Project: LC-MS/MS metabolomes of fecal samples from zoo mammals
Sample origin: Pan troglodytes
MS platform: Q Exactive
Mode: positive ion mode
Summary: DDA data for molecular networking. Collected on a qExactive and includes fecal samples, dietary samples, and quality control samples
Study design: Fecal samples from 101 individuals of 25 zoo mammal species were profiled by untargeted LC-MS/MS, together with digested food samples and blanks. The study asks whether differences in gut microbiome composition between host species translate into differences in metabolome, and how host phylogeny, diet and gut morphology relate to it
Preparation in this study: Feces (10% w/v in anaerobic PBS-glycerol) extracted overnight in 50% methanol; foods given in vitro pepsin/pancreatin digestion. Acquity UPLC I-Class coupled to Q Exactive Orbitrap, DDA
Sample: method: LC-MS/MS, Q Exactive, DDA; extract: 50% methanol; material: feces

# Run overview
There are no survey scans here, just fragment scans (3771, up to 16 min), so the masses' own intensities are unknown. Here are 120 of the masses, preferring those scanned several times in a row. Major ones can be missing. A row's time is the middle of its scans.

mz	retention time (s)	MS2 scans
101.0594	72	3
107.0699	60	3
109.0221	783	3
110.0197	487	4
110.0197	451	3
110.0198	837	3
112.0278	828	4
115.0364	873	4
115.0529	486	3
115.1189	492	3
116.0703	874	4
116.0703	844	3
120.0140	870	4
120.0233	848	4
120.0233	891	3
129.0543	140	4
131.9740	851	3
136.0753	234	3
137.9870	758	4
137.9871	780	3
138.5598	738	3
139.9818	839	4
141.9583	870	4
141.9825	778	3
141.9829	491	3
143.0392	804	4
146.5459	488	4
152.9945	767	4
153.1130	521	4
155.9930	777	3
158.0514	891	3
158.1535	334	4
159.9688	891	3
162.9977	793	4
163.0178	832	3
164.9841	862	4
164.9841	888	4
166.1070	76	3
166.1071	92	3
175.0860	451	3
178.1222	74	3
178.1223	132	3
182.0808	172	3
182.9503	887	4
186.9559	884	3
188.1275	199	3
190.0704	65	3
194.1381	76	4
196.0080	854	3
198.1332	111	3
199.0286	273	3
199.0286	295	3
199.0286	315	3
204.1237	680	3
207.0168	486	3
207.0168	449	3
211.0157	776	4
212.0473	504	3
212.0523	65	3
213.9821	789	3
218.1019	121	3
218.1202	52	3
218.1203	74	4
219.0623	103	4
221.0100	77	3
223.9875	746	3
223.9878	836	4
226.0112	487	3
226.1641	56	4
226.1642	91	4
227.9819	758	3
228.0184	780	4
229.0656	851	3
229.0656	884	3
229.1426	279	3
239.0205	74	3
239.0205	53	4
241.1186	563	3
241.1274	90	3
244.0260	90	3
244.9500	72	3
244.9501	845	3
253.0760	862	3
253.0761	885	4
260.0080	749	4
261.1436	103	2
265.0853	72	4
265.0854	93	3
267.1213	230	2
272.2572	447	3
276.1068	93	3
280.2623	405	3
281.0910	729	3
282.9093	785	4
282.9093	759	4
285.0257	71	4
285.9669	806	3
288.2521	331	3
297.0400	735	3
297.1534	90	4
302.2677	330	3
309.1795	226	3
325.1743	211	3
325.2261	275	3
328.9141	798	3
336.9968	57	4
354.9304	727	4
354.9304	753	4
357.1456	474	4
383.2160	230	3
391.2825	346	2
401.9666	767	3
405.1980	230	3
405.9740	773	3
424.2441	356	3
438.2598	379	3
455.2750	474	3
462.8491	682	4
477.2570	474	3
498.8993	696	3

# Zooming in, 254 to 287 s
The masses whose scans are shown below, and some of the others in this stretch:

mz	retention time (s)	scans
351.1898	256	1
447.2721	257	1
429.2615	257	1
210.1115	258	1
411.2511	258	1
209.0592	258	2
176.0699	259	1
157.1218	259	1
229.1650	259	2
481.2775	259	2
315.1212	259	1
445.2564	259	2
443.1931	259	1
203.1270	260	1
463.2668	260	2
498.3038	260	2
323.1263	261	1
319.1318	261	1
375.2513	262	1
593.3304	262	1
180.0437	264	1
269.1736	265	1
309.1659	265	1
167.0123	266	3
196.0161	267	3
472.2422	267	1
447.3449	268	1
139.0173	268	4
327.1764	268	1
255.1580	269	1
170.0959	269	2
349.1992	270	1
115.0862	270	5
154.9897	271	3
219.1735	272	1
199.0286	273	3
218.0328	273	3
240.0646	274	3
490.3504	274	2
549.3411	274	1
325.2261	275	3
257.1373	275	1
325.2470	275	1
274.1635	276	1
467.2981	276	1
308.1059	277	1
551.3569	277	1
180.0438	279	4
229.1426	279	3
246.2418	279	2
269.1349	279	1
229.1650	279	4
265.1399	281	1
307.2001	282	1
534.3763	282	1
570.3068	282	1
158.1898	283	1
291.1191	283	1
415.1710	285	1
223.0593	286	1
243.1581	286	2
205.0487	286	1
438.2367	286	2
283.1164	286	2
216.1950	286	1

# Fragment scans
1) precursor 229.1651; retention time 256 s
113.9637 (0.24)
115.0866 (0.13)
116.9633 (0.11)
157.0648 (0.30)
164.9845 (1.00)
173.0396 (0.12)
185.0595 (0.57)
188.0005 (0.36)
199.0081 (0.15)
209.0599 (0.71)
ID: Composition C10H21N4O2+; not identified further. A better scan would help confirm this. Much of the strong signal is not assigned to this ion.

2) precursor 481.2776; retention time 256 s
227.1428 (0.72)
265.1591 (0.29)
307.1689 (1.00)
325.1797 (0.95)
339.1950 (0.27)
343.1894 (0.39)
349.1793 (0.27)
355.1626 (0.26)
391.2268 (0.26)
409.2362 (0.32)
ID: Tentative composition C26H41O8+. A better scan would help confirm this. Estimated probability 0.75.
Fragment ions:
- 409.2362: C26H33O4+
- 391.2268: C26H31O3+
- 349.1793: C23H25O3+
- 227.1428: C16H19O+

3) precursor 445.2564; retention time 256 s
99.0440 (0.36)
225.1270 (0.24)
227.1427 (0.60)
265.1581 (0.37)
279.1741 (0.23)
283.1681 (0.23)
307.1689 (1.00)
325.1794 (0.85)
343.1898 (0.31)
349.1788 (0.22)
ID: Tentative composition C26H37O6+. Estimated probability 0.74.
Fragment ions:
- 349.1788: C23H25O3+
- 343.1898: C21H27O4+
- 325.1794: C21H25O3+
- 283.1681: C19H23O2+
- 279.1741: C20H23O+
- 265.1581: C19H21O+
- 227.1427: C16H19O+
- 225.1270: C16H17O+
- 99.0440: C5H7O2+

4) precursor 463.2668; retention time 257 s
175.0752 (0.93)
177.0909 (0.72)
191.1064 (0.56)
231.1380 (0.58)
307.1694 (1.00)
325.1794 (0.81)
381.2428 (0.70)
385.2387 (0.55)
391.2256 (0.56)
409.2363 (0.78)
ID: Tentative composition C26H39O7+. Estimated probability 0.89.
Fragment ions:
- 409.2363: C26H33O4+ loss of 3 H2O
- 391.2256: C26H31O3+
- 381.2428: C25H33O3+
- 231.1380: C15H19O2+
- 191.1064: C12H15O2+
- 177.0909: C11H13O2+
- 175.0752: C11H11O2+

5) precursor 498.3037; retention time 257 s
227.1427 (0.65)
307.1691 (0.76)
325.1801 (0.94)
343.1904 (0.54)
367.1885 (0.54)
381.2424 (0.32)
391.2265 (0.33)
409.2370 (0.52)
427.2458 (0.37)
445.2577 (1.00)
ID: C26H44NO8+; most likely C26H40O8 as [M+NH4]+. No structure assigned.

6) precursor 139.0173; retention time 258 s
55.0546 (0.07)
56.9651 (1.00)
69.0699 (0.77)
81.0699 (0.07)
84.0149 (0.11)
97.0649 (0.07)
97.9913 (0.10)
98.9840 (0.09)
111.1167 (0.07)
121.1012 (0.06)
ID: Likely calcium adduct ion: CaC4H7N2O+. Estimated probability 0.79.

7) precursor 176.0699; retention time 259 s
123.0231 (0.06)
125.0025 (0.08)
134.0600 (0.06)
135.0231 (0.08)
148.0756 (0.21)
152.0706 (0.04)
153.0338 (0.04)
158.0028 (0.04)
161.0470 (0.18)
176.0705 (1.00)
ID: Composition C10H10NO2+; not identified further. Estimated probability 0.99.
Fragment ions:
- 176.0705: C10H10NO2+ precursor
- 161.0470: C9H7NO2+•
- 148.0756: C9H10NO+ loss of CO
- 134.0600: C8H8NO+ loss of C2H2O

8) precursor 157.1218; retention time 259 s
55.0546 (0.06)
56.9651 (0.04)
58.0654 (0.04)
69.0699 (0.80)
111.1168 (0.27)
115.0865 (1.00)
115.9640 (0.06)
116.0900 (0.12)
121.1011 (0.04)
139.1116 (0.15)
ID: C9H17O2+; most likely C9H16O2 as [M+H]+. No structure assigned. Estimated probability 0.99. Class: Lactones.
Fragment ions:
- 139.1116: C9H15O+ loss of H2O
- 121.1011: C9H13+ loss of 2 H2O
- 111.1168: C8H15+ loss of CH2O2
- 69.0699: C5H9+ loss of C4H8O2
- 55.0546: C4H7+

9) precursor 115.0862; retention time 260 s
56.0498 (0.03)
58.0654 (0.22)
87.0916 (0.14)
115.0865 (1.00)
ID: Tentatively 1,3-Dimethyl-2-imidazolidinone, CN1CCN(C)C1=O (C5H10N2O, [M+H]+). Estimated probability 0.68.
Candidates for C5H10N2O [M+H]+, with the chance of each:
- 1,3-Dimethyl-2-imidazolidinone, CN1CCN(C)C1=O: 0.68
- 1-methylpiperazin-2-one, CN1CCNCC1=O: 0.07
- something else: 0.25
Fragment ions:
- 115.0865: C5H11N2O+ precursor
- 87.0916: C4H11N2+ loss of CO
- 58.0654: C3H8N+ loss of C2H3NO
- 56.0498: C3H6N+ loss of C2H5NO

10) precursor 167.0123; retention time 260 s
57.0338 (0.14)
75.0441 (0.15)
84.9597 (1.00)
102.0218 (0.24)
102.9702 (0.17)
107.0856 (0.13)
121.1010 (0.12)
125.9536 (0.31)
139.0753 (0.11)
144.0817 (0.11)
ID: Likely calcium adduct ion: CaC5H7N2O2+. Estimated probability 0.60.

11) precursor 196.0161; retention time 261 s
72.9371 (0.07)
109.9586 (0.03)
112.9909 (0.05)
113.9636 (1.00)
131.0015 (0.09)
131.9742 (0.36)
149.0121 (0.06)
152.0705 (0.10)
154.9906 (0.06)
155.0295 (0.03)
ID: Likely iron adduct ion: FeC6H10N3O+. Estimated probability 0.86.

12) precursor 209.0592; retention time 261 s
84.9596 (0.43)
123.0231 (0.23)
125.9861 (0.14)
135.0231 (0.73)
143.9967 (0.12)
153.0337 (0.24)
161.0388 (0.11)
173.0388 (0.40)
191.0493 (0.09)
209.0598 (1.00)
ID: Losses from the precursor: H2O to 191.0493, 2 H2O to 173.0388.

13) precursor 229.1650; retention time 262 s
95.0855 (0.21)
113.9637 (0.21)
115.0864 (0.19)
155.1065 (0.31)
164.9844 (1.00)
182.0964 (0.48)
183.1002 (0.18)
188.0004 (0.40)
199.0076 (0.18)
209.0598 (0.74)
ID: Composition C10H21N4O2+; not identified further. A better scan would help confirm this. Much of the strong signal is not assigned to this ion.

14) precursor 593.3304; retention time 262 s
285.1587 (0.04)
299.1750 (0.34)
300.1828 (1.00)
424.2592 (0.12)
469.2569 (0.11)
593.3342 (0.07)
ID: Tentative composition C33H45N4O6+. Estimated probability 0.51.
Fragment ions:
- 593.3342: C33H45N4O6+ precursor
- 424.2592: C25H34N3O3+
- 300.1828: C18H24N2O2+•
- 299.1750: C18H23N2O2+
- 285.1587: C17H21N2O2+

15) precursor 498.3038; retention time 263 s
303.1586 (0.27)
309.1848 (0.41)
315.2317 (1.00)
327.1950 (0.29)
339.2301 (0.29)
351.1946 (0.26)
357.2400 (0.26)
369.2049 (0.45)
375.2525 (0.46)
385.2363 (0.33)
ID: C26H44NO8+; most likely C26H40O8 as [M+NH4]+. No structure assigned. Estimated probability 0.84.
Fragment ions:
- 385.2363: C24H33O4+
- 375.2525: C23H35O4+
- 369.2049: C23H29O4+
- 351.1946: C23H27O3+
- 315.2317: C21H31O2+

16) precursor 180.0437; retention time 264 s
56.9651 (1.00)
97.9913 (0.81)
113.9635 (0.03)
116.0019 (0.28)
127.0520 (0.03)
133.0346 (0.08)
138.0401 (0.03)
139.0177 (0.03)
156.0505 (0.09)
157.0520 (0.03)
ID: Likely calcium adduct ion: CaC6H10N3O+. Estimated probability 0.94.

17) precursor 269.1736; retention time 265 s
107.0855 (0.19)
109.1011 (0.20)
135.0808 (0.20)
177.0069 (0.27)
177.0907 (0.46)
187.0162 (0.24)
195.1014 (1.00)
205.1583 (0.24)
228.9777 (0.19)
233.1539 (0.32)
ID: Composition C15H25O4+; not identified further. Estimated probability 0.99.
Fragment ions:
- 233.1539: C15H21O2+ loss of 2 H2O
- 205.1583: C14H21O+ loss of CH2O2 + H2O
- 195.1014: C11H15O3+ loss of C4H10O
- 135.0808: C9H11O+
- 109.1011: C8H13+
- 107.0855: C8H11+

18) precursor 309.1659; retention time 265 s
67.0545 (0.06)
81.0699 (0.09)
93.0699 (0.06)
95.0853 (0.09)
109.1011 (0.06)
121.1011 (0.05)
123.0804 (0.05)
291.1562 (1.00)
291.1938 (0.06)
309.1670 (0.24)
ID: Tentative composition C15H26NaO5+. Estimated probability 0.70.
Fragment ions:
- 309.1670: C15H26NaO5+ precursor
- 291.1562: C15H24NaO4+ loss of H2O
- 123.0804: C8H11O+
- 121.1011: C9H13+
- 109.1011: C8H13+
- 95.0853: C7H11+
- 93.0699: C7H9+
- 81.0699: C6H9+
- 67.0545: C5H7+

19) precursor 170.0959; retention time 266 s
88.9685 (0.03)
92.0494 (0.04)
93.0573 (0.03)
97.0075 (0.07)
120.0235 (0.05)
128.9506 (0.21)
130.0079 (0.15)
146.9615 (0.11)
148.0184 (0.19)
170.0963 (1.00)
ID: Tentative composition C12H12N+.

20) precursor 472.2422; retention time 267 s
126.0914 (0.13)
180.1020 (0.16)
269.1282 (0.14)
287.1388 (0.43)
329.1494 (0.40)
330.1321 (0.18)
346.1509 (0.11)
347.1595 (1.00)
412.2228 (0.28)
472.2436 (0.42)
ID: C25H34N3O6+; most likely C25H33N3O6 as [M+H]+. No structure assigned. Estimated probability 0.89.
Fragment ions:
- 472.2436: C25H34N3O6+ precursor
- 412.2228: C23H30N3O4+ loss of C2H4O2
- 347.1595: C18H23N2O5+
- 346.1509: C18H22N2O5+•
- 329.1494: C18H21N2O4+
- 287.1388: C16H19N2O3+
- 269.1282: C16H17N2O2+
- 180.1020: C10H14NO2+
- 126.0914: C7H12NO+

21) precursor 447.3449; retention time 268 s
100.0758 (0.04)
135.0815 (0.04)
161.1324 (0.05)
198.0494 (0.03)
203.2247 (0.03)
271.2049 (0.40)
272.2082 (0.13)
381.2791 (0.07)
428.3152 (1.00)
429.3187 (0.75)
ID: Tentative composition C28H47O4+. A better scan would help confirm this. Much of the strong signal is not assigned to this ion.

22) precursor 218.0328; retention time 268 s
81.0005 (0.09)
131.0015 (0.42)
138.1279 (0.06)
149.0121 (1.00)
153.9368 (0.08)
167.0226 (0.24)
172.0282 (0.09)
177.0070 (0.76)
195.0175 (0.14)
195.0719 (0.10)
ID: Likely metal adduct ion. Estimated probability 0.84.

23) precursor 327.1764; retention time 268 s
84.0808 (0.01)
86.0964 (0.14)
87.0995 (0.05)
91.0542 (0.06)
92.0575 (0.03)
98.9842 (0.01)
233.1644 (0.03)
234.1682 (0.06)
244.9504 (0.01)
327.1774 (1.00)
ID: Low-mass fragments fit 91.0542 C7H7+, 86.0964 C5H12N+, 84.0808 C5H10N+.

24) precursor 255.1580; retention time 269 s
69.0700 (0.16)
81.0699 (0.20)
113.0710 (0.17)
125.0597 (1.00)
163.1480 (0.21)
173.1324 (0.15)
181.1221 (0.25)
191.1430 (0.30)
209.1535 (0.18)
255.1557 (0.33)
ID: Composition C14H23O4+; not identified further. Estimated probability 0.97.
Fragment ions:
- 209.1535: C13H21O2+ loss of CH2O2
- 191.1430: C13H19O+ loss of CH2O2 + H2O
- 181.1221: C11H17O2+ loss of C3H6O2
- 173.1324: C13H17+
- 163.1480: C12H19+ loss of C2H4O4
- 125.0597: C7H9O2+
- 81.0699: C6H9+
- 69.0700: C5H9+

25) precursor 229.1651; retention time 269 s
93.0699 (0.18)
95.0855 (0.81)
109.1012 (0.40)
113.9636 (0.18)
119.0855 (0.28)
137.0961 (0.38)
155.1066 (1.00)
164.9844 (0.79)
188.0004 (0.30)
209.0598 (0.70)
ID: Composition C10H21N4O2+; not identified further. A better scan would help confirm this. Estimated probability 0.97.
Candidates for C5H10N2O [2M+H]+, with the chance of each:
- N-Nitrosopiperidine (NPIP), O=NN1CCCCC1: 0.15
- 1,3-Dimethyl-2-imidazolidinone, CN1CCN(C)C1=O: 0.06
- something else: 0.79
Fragment ions:
- 109.1012: C8H13+
- 95.0855: C7H11+
- 93.0699: C7H9+

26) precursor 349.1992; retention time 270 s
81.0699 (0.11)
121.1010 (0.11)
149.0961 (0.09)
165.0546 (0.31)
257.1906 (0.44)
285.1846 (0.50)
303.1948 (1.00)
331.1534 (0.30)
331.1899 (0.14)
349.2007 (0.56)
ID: C20H29O5+; most likely C20H28O5 as [M+H]+. No structure assigned. Estimated probability 0.92.
Candidates for C20H28O5 [M+H]+, with the chance of each:
- Gibberellin A53, C=C1CC23CC1(O)CCC2C1(C)CCCC(C)(C(=O)O)C1C3C(=O)O: 0.14
- C=C1C(=O)OC23CCC4C(C)(C(=O)O)CCCC4(C)C2CCC1(O)C3: 0.09
- something else: 0.77
Fragment ions:
- 349.2007: C20H29O5+ precursor
- 331.1899: C20H27O4+ loss of H2O
- 303.1948: C19H27O3+ loss of CH2O2
- 285.1846: C19H25O2+ loss of CH2O2 + H2O
- 257.1906: C18H25O+ loss of C2H4O4
- 165.0546: C9H9O3+
- 149.0961: C10H13O+
- 121.1010: C9H13+
- 81.0699: C6H9+

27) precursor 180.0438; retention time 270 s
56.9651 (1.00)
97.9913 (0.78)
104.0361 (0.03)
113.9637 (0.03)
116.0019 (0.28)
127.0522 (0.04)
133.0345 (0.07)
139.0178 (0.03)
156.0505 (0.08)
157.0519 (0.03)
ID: Likely calcium adduct ion: CaC6H10N3O+. Estimated probability 0.94.

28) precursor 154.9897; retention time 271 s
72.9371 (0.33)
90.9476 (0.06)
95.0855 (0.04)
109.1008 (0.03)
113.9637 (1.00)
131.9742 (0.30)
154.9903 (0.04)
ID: Likely inorganic or metal-containing ion. Estimated probability 0.80.

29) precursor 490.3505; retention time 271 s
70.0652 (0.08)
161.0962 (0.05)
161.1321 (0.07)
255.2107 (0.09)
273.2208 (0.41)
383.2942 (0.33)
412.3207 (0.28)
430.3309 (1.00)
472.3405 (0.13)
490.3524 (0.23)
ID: Composition C29H48NO5+; not identified further. Estimated probability 0.99. Class: Steroids and steroid derivatives.
Fragment ions:
- 490.3524: C29H48NO5+ precursor
- 472.3405: C29H46NO4+ loss of H2O
- 430.3309: C27H44NO3+ loss of C2H4O2
- 412.3207: C27H42NO2+ loss of C2H6O3
- 383.2942: C26H39O2+
- 273.2208: C19H29O+
- 255.2107: C19H27+
- 161.1321: C12H17+
- 161.0962: C11H13O+
- 70.0652: C4H8N+

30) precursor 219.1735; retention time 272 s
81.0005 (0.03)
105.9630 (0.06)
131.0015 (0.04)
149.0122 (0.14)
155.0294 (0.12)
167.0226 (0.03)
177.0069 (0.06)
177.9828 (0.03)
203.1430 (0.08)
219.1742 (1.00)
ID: Tentative composition C15H23O+. This ion alone may not settle the call.

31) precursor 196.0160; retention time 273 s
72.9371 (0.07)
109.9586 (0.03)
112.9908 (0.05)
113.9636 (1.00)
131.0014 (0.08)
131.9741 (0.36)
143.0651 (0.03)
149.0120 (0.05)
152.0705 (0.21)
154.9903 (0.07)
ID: Likely iron adduct ion: FeC6H10N3O+. Estimated probability 0.86.

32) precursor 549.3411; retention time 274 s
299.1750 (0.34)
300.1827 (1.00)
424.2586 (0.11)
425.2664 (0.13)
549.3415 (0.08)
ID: C32H45N4O4+; most likely C32H44N4O4 as [M+H]+. No structure assigned. A better scan would help confirm this. Estimated probability 0.89.
Fragment ions:
- 549.3415: C32H45N4O4+ precursor
- 425.2664: C25H35N3O3+•
- 424.2586: C25H34N3O3+
- 300.1827: C18H24N2O2+•
- 299.1750: C18H23N2O2+

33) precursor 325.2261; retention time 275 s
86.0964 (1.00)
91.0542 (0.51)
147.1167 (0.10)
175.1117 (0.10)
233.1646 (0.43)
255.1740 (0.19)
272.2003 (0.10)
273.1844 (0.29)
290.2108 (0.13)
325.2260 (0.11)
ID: Likely Denatonium, CC[N+](CC)(CC(=O)Nc1c(C)cccc1C)Cc1ccccc1 (C21H29N2O, [M]+). Estimated probability 0.83.
Candidates for C21H29N2O [M]+, with the chance of each:
- Denatonium, CC[N+](CC)(CC(=O)Nc1c(C)cccc1C)Cc1ccccc1: 0.83
- something else: 0.17
Fragment ions:
- 325.2260: C21H29N2O+ precursor
- 272.2003: C18H26NO+ loss of C3H3N
- 255.1740: C18H23O+ loss of C3H6N2
- 233.1646: C14H21N2O+ loss of C7H8
- 175.1117: C12H15O+
- 147.1167: C11H15+
- 91.0542: C7H7+ benzyl/tropylium
- 86.0964: C5H12N+

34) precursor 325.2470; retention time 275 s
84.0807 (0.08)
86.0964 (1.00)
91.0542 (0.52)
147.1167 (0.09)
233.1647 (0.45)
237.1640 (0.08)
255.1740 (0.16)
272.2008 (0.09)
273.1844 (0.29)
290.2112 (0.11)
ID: Losses from the precursor: H2O + NH3 to 290.2112. Low-mass fragments fit 147.1167 C11H15+, 91.0542 C7H7+, 86.0964 C5H12N+, 84.0807 C5H10N+. Formula candidates: C18H33N2O3+, score 0.12.

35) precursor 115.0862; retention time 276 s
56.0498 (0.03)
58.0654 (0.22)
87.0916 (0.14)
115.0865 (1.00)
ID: Tentatively 1,3-Dimethyl-2-imidazolidinone, CN1CCN(C)C1=O (C5H10N2O, [M+H]+). Estimated probability 0.68.
Candidates for C5H10N2O [M+H]+, with the chance of each:
- 1,3-Dimethyl-2-imidazolidinone, CN1CCN(C)C1=O: 0.68
- 1-methylpiperazin-2-one, CN1CCNCC1=O: 0.07
- something else: 0.25
Fragment ions:
- 115.0865: C5H11N2O+ precursor
- 87.0916: C4H11N2+ loss of CO
- 58.0654: C3H8N+ loss of C2H3NO
- 56.0498: C3H6N+ loss of C2H5NO

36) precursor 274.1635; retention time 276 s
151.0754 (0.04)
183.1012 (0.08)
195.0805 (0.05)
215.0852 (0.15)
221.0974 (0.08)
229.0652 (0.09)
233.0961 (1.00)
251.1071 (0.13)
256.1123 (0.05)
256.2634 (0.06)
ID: Tentative composition C13H24NO5+. This ion alone may not settle the call. Much of the strong signal is not assigned to this ion.

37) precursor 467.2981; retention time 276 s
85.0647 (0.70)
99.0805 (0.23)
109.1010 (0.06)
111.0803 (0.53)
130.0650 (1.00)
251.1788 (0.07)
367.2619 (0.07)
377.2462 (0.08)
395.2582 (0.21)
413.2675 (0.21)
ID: Composition C26H43O7+; not identified further. A better scan would help confirm this. Estimated probability 0.92.
Fragment ions:
- 413.2675: C26H37O4+ loss of 3 H2O
- 395.2582: C26H35O3+
- 377.2462: C26H33O2+
- 367.2619: C25H35O2+
- 251.1788: C19H23+
- 111.0803: C7H11O+
- 109.1010: C8H13+
- 99.0805: C6H11O+
- 85.0647: C5H9O+

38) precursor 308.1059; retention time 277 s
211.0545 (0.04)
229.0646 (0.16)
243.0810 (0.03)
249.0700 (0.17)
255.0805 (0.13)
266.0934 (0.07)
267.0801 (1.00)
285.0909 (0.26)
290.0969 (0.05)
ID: Formula only (level 4): ion C22H14NO+; adduct uncertain.
Fragment ions:
- 290.0969: C22H12N+ loss of H2O
- 267.0801: C20H11O+ loss of C2H3N
- 255.0805: C19H11O+ loss of C3H3N
- 229.0646: C17H9O+ loss of C5H5N

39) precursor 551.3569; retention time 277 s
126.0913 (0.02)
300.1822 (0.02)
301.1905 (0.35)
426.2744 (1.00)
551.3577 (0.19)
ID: Tentatively COC1CN(C)C(=O)c2cc(NC(=O)NC3CCCCC3)ccc2OCC(C)N(CCc2ccccc2)CC1C (C32H46N4O4, [M+H]+). A better scan would help confirm this. Estimated probability 0.54.
Candidates for C32H46N4O4 [M+H]+, with the chance of each:
- COC1CN(C)C(=O)c2cc(NC(=O)NC3CCCCC3)ccc2OCC(C)N(CCc2ccccc2)CC1C: 0.54
- something else: 0.46
Fragment ions:
- 551.3577: C32H47N4O4+ precursor
- 426.2744: C25H36N3O3+
- 301.1905: C18H25N2O2+

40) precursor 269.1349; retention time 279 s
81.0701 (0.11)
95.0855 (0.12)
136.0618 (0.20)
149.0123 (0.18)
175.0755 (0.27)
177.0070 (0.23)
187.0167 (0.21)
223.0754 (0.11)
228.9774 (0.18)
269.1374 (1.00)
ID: Tentative composition C12H22NaO5+. The call may need more than this one scan.

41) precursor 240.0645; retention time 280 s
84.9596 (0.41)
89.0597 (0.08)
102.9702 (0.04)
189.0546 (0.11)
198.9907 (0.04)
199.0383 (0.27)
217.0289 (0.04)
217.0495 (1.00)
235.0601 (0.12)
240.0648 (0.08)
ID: Likely calcium adduct ion: CaC8H14N3O3+. Estimated probability 0.84.

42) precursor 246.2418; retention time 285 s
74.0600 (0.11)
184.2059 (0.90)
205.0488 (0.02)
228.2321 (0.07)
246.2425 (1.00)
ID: C14H32NO2+; most likely C14H31NO2 as [M+H]+. No structure assigned. Estimated probability 0.94.
Fragment ions:
- 246.2425: C14H32NO2+ precursor
- 228.2321: C14H30NO+ loss of H2O
- 184.2059: C12H26N+ loss of C2H6O2
- 74.0600: C3H8NO+

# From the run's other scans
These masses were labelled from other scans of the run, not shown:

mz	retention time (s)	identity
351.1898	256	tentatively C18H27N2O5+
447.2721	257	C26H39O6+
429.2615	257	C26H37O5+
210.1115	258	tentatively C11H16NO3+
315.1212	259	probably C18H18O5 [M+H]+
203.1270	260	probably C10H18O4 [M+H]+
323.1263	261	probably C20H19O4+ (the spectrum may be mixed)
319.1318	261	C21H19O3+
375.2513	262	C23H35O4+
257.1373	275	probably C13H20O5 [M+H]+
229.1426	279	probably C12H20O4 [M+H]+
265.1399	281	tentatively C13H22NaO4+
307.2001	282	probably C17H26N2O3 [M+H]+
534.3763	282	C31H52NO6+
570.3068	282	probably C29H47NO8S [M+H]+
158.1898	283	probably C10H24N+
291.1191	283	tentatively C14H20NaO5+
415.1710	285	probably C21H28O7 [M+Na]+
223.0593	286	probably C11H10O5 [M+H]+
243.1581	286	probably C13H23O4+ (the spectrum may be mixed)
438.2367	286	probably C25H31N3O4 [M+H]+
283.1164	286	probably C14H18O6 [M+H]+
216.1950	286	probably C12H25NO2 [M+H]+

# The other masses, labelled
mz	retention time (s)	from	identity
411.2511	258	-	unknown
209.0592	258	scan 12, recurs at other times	unknown (perhaps background, or a peak's tail)
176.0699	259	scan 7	C10H10NO2+
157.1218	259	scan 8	probably C9H16O2 [M+H]+
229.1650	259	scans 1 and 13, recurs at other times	probably C10H21N4O2+ (the spectrum may be mixed) (perhaps background, or a peak's tail)
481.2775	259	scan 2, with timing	probably [M+H]+ of the molecule that gives 498.3038 (C26H40O8)
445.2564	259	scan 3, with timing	probably [M+H-2H2O]+ of the molecule that gives 498.3038 (C26H40O8)
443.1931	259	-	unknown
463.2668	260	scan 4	tentatively C26H39O7+
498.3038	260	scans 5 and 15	probably C26H40O8 [M+NH4]+
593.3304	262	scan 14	tentatively C33H45N4O6+
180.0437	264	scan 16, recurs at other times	probably a calcium adduct ion (perhaps background, or a peak's tail)
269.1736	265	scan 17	C15H25O4+
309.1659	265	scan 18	tentatively C15H26NaO5+
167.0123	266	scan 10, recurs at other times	probably a calcium adduct ion (perhaps background, or a peak's tail)
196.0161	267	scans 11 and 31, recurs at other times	probably an iron adduct ion (perhaps background, or a peak's tail)
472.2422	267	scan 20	probably C25H33N3O6 [M+H]+
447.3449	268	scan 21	tentatively C28H47O4+ (the spectrum may be mixed)
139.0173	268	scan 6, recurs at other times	probably a calcium adduct ion (perhaps background, or a peak's tail)
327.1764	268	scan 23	unknown
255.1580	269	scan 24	C14H23O4+
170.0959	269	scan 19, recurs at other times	tentatively C12H12N+ (perhaps background, or a peak's tail)
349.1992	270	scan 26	probably C20H28O5 [M+H]+
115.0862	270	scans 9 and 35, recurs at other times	tentatively 1,3-Dimethyl-2-imidazolidinone, C5H10N2O [M+H]+ (perhaps background, or a peak's tail)
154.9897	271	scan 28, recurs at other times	probably an inorganic or metal-containing ion (perhaps background, or a peak's tail)
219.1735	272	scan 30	tentatively C15H23O+
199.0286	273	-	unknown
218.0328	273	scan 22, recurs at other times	probably a metal adduct ion (perhaps background, or a peak's tail)
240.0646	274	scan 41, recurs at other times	probably a calcium adduct ion (perhaps background, or a peak's tail)
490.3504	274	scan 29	C29H48NO5+
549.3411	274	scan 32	probably C32H44N4O4 [M+H]+
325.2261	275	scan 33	likely Denatonium, C21H29N2O [M]+, usually a lab contaminant
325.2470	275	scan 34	unknown
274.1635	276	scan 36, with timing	probably [M+NH4]+ of the molecule that gives 257.1373 (C13H20O5)
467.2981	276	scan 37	probably C26H43O7+
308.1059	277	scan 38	C22H14NO+
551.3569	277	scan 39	tentatively COC1CN(C)C(=O)c2cc(NC(=O)NC3CCCCC3)ccc2OCC(C)N(CCc2ccccc2)CC1C, C32H46N4O4 [M+H]+
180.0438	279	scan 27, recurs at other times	probably a calcium adduct ion (perhaps background, or a peak's tail)
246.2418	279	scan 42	probably C14H31NO2 [M+H]+
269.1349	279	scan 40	tentatively C12H22NaO5+
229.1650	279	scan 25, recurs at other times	probably C10H21N4O2+ (perhaps background, or a peak's tail)
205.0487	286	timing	probably [M+H-H2O]+ of the molecule that gives 223.0593 (C11H10O5)

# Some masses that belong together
- At 260 s, 3 masses probably come from one molecule, C26H40O8: 498.3038 [M+NH4]+, 481.2775 [M+H]+ and 445.2564 [M+H-2H2O]+.
- At 275 s, 2 masses probably come from one molecule, C13H20O5: 257.1373 [M+H]+ and 274.1635 [M+NH4]+.
- At 286 s, 2 masses probably come from one molecule, C11H10O5: 223.0593 [M+H]+ and 205.0487 [M+H-H2O]+.